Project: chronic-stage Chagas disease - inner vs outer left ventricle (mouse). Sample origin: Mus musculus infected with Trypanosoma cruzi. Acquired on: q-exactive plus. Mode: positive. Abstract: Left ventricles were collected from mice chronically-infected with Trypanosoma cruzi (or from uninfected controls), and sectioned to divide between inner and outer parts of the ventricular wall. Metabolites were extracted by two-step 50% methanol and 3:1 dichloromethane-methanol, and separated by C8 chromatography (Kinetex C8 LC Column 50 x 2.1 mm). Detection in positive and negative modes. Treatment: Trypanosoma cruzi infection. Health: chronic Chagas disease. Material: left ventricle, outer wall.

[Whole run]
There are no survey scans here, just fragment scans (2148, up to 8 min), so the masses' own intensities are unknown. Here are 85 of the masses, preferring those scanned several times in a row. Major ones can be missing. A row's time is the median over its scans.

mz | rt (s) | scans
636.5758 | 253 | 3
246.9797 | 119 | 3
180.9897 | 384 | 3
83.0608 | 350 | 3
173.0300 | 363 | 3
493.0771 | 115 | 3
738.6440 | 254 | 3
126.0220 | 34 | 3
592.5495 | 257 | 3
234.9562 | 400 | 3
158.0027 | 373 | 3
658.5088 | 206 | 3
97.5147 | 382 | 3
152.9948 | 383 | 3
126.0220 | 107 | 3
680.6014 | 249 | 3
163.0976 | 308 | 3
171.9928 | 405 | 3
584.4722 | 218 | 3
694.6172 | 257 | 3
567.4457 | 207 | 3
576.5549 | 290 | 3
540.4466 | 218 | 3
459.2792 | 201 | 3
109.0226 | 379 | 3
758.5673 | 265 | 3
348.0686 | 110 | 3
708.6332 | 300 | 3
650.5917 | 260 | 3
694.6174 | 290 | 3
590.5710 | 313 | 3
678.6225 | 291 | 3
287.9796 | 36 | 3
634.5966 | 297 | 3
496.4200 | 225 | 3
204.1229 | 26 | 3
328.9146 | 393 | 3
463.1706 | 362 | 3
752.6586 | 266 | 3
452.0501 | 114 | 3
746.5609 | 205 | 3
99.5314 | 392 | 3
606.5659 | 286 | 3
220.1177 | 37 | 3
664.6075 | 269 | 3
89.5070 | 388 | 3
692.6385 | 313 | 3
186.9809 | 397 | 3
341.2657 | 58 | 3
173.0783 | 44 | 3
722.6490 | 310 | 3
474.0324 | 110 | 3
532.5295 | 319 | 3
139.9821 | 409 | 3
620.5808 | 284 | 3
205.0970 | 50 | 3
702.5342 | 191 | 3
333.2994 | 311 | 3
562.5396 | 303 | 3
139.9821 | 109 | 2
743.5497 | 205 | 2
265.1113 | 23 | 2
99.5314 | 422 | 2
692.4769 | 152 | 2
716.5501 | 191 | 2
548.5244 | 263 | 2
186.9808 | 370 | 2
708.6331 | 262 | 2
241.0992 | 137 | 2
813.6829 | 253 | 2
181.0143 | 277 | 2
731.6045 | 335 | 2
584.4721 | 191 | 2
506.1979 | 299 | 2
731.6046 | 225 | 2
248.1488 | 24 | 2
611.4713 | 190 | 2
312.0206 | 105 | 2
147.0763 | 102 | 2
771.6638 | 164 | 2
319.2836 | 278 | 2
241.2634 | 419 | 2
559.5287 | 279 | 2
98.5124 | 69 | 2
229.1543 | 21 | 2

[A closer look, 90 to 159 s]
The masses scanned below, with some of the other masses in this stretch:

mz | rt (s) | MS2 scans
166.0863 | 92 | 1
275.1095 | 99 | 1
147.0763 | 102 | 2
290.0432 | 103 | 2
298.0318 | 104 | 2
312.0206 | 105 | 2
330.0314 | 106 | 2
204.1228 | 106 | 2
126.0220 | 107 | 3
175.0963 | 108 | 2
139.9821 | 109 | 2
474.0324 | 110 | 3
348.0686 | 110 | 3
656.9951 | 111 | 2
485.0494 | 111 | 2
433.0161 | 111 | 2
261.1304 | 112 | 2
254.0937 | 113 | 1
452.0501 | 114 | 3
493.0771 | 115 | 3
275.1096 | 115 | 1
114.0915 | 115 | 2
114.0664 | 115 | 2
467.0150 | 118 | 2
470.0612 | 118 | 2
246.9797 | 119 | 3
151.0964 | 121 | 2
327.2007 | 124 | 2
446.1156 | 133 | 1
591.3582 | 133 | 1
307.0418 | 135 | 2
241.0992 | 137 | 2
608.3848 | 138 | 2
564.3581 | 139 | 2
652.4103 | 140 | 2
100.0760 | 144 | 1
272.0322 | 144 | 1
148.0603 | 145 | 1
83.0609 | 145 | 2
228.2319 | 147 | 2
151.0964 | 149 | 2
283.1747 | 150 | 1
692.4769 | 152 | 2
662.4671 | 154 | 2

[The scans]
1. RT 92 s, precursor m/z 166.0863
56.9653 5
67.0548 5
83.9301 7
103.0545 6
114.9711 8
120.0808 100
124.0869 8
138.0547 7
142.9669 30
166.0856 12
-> [M+H]+ of C9H11NO2, probably Phenylalanine, NC(Cc1ccccc1)C(=O)O. Estimated probability 0.87.
Ranked candidates for C9H11NO2 [M+H]+: Phenylalanine, NC(Cc1ccccc1)C(=O)O, p=0.87; other, p=0.13
Peak formulas, by exact mass: m/z 67.0548 C5H7+ loss of C4H5NO2; m/z 103.0545 C8H7+ loss of CH5NO2; m/z 120.0808 C8H10N+ phenylalanine immonium; m/z 138.0547 C7H8NO2+ loss of C2H4; m/z 166.0856 precursor

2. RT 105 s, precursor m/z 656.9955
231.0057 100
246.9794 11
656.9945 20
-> Ranked ion formulas (unconfirmed): C20H18O23P+ 0.20; C14H19N4O22P2+ 0.10; C22H18KO21+ 0.08. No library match.

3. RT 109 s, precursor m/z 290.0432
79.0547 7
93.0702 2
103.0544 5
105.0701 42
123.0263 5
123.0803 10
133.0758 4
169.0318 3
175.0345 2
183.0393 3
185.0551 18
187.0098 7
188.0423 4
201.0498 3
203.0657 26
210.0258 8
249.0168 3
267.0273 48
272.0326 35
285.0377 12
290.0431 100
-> Neutral losses: H2O to 272.0326. Fragments with one fitting formula: 105.0701 C8H9+, 103.0544 C8H7+, 79.0547 C6H7+. No formula scored well. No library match.

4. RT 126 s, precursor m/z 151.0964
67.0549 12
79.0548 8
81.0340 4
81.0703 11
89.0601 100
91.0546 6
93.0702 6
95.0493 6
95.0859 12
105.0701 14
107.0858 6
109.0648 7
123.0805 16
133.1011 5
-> Likely formula C6H14O4 ([M+H]+, ion C6H15O4+). Estimated probability 1.00. Class: Organooxygen compounds.
Ranked candidates for C6H14O4 [M+H]+: Triethylene glycol, OCCOCCOCCO, p=0.62; other, p=0.38
Peak formulas, by exact mass: m/z 67.0549 C5H7+; m/z 79.0548 C6H7+; m/z 81.0340 C5H5O+; m/z 89.0601 C4H9O2+ loss of C2H6O2

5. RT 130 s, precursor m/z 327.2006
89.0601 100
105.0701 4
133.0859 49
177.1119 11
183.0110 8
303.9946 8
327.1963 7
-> Ion formula C14H31O8+; adduct and structure open. Estimated probability 1.00. Class: Organooxygen compounds. Possibly formed in the source.
Peak formulas, by exact mass: m/z 89.0601 C4H9O2+; m/z 105.0701 C8H9+

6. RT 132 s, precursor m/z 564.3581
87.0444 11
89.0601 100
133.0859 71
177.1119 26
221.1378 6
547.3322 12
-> dodecaethylene glycol, C24H50O13, [M+NH4]+, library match (level 2). SMILES OCCOCCOCCOCCOCCOCCOCCOCCOCCOCCOCCOCCO.
Peak formulas, by exact mass: m/z 87.0444 C4H7O2+; m/z 89.0601 C4H9O2+ (*CCOCCO); m/z 221.1378 C10H21O5+ (*CCOCCOCCOCCOCCO); m/z 547.3322 C24H51O13+ loss of NH3

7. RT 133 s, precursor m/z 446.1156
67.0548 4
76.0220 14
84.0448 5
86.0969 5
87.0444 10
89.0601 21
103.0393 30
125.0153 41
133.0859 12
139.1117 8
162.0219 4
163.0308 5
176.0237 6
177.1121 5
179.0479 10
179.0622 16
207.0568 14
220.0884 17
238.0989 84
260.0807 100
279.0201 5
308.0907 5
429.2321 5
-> Fragments with one fitting formula: 103.0393 C4H7O3+, 89.0601 C4H9O2+, 87.0444 C4H7O2+, 86.0969 C5H12N+. Often a marker: 89.0601 (polyethylene glycol unit); isomers are possible. No formula scored well. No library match.

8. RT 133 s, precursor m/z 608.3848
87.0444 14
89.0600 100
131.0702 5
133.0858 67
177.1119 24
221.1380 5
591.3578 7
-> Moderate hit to HO-PEG13-OH, OCCOCCOCCOCCOCCOCCOCCOCCOCCOCCOCCOCCOCCO; C26H54O14 as [M+NH4]+. The formula is firmer than the structure.
Peak formulas, by exact mass: m/z 87.0444 C4H7O2+; m/z 89.0600 C4H9O2+; m/z 221.1380 C10H21O5+

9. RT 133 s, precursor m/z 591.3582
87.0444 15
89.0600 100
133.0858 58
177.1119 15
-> Comes out with scan 8, and the two masses fit one molecule, C26H54O14, as [M+NH4]+ there and [M+H]+ here. Neutral formula C26H54O14 ([M+H]+); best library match HO-PEG13-OH, SMILES OCCOCCOCCOCCOCCOCCOCCOCCOCCOCCOCCOCCOCCO.
Peak formulas, by exact mass: m/z 87.0444 C4H7O2+; m/z 89.0600 C4H9O2+ (*CCOCCO)

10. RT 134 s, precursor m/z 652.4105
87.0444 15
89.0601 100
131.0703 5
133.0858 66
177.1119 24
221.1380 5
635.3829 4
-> [M+NH4]+ of C28H58O15. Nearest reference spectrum HO-PEG14-OH, OCCOCCOCCOCCOCCOCCOCCOCCOCCOCCOCCOCCOCCOCCO; the fit is partial, so an isomer is as likely.
Peak formulas, by exact mass: m/z 87.0444 C4H7O2+; m/z 89.0601 C4H9O2+; m/z 131.0703 C6H11O3+; m/z 221.1380 C10H21O5+

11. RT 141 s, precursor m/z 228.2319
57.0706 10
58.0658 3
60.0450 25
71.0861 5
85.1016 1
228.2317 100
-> Likely formula C14H29NO ([M+H]+, ion C14H30NO+). Estimated probability 0.91.
Ranked candidates for C14H29NO [M+H]+: N-dodecylacetamide, CCCCCCCCCCCCNC(C)=O, p=0.31; other, p=0.69
Peak formulas, by exact mass: m/z 57.0706 C4H9+; m/z 58.0658 C3H8N+; m/z 60.0450 C2H6NO+; m/z 71.0861 C5H11+; m/z 85.1016 C6H13+; m/z 228.2317 precursor

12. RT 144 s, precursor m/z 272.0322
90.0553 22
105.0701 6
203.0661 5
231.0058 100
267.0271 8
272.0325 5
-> Fragments with one fitting formula: 105.0701 C8H9+, 90.0553 C3H8NO2+. No formula scored well. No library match.

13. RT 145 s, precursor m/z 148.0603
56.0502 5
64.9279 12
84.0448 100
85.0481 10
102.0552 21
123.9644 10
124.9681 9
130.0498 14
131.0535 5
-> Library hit: glutamic acid; C5H9NO4; [M+H]+; NC(CCC(=O)O)C(=O)O.
Peak formulas, by exact mass: m/z 56.0502 C3H6N+ loss of C2H4O4; m/z 84.0448 C4H6NO+ loss of CH2O2 + H2O; m/z 102.0552 C4H8NO2+ loss of CH2O2; m/z 130.0498 C5H8NO3+ loss of H2O

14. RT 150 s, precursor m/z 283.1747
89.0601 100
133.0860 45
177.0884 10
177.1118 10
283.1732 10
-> Level 3: C12H26O7 | [M+H]+ | Hexaethylene glycol or isomer | OCCOCCOCCOCCOCCOCCO.
Peak formulas, by exact mass: m/z 89.0601 C4H9O2+; m/z 283.1732 precursor

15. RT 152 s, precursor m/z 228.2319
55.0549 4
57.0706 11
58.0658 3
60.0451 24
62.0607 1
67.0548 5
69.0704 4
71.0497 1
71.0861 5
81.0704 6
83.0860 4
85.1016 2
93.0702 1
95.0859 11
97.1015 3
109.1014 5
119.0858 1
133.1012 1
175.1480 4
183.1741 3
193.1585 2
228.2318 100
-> Ion formula C14H30NO+; adduct and structure open. Estimated probability 0.99.
Peak formulas, by exact mass: m/z 55.0549 C4H7+; m/z 57.0706 C4H9+; m/z 58.0658 C3H8N+; m/z 60.0451 C2H6NO+; m/z 62.0607 C2H8NO+; m/z 67.0548 C5H7+; m/z 69.0704 C5H9+; m/z 71.0497 C4H7O+; m/z 71.0861 C5H11+; m/z 81.0704 C6H9+; m/z 83.0860 C6H11+; m/z 85.1016 C6H13+; m/z 93.0702 C7H9+; m/z 95.0859 C7H11+; m/z 97.1015 C7H13+; m/z 109.1014 C8H13+; m/z 183.1741 C12H23O+ loss of C2H7N; m/z 228.2318 precursor

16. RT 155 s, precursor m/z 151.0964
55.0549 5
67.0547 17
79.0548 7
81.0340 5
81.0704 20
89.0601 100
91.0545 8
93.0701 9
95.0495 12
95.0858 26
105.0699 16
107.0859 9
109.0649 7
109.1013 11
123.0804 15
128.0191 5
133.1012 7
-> Likely formula C6H14O4 ([M+H]+, ion C6H15O4+). Estimated probability 0.99.
Ranked candidates for C6H14O4 [M+H]+: Triethylene glycol, OCCOCCOCCO, p=0.62; other, p=0.38
Peak formulas, by exact mass: m/z 55.0549 C4H7+; m/z 67.0547 C5H7+; m/z 79.0548 C6H7+; m/z 81.0340 C5H5O+; m/z 89.0601 C4H9O2+ loss of C2H6O2

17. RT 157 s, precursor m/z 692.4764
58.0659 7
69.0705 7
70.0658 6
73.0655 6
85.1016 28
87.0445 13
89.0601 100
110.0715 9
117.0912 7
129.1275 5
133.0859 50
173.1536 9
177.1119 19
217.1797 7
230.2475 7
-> Likely formula C32H66O14 ([M+NH4]+, ion C32H70NO14+). Estimated probability 0.91.
Ranked candidates for C32H66O14 [M+NH4]+: CCCCCCOCCOCCOCCOCCOCCOCCOCCOCCOCCOCCOCCOCCOCCO (in silico), p=0.16; other, p=0.84
Peak formulas, by exact mass: m/z 69.0705 C5H9+; m/z 73.0655 C4H9O+; m/z 85.1016 C6H13+; m/z 87.0445 C4H7O2+; m/z 89.0601 C4H9O2+; m/z 117.0912 C6H13O2+; m/z 129.1275 C8H17O+; m/z 173.1536 C10H21O2+; m/z 217.1797 C12H25O3+; m/z 230.2475 C14H32NO+

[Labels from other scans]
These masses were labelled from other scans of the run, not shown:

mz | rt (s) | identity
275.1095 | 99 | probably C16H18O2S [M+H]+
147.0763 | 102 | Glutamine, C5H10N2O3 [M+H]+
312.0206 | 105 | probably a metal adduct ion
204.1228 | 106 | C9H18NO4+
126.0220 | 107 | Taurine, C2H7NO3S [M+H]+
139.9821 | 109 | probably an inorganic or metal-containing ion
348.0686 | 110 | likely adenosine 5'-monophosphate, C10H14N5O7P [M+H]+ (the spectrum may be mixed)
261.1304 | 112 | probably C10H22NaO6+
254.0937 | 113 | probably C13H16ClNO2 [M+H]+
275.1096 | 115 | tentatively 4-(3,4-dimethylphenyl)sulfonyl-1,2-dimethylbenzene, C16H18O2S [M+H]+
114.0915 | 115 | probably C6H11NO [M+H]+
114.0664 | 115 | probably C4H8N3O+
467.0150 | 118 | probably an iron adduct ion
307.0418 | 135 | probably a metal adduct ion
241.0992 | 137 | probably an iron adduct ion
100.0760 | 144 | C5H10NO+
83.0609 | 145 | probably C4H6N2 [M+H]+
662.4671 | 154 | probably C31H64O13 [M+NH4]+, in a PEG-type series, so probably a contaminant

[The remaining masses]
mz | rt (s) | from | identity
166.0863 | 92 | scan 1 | likely Phenylalanine, C9H11NO2 [M+H]+
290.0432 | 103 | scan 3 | unassigned
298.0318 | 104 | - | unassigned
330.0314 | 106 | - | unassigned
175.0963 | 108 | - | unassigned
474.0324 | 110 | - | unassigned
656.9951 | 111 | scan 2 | unassigned
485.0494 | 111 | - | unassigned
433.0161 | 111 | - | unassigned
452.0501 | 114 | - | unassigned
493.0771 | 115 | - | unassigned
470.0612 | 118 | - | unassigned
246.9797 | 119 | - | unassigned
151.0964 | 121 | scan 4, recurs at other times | probably C6H14O4 [M+H]+ (perhaps background, or a peak's tail)
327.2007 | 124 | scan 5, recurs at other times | C14H31O8+ (perhaps background, or a peak's tail)
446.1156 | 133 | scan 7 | unassigned
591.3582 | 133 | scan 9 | putatively HO-PEG13-OH, C26H54O14 [M+H]+, usually a lab contaminant
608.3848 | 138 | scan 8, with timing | probably [M+NH4]+ of the molecule that gives 591.3582 (putatively HO-PEG13-OH), usually a lab contaminant
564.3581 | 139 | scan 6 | putatively dodecaethylene glycol, C24H50O13 [M+NH4]+, usually a lab contaminant
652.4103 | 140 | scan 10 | tentatively HO-PEG14-OH or an isomer, C28H58O15 [M+NH4]+, usually a lab contaminant
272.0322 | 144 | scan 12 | unassigned
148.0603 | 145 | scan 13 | putatively glutamic acid, C5H9NO4 [M+H]+
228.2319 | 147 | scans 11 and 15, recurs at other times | probably C14H29NO [M+H]+ (perhaps background, or a peak's tail)
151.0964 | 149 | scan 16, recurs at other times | probably C6H14O4 [M+H]+ (perhaps background, or a peak's tail)
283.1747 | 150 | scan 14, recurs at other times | tentatively Hexaethylene glycol or an isomer, C12H26O7 [M+H]+, usually a lab contaminant (perhaps background, or a peak's tail)
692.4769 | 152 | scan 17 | probably C32H66O14 [M+NH4]+, in a PEG-type series, so probably a contaminant

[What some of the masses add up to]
- At 133 s, 2 masses probably come from one molecule, putatively HO-PEG13-OH (C26H54O14), usually a lab contaminant: 591.3582 [M+H]+ and 608.3848 [M+NH4]+.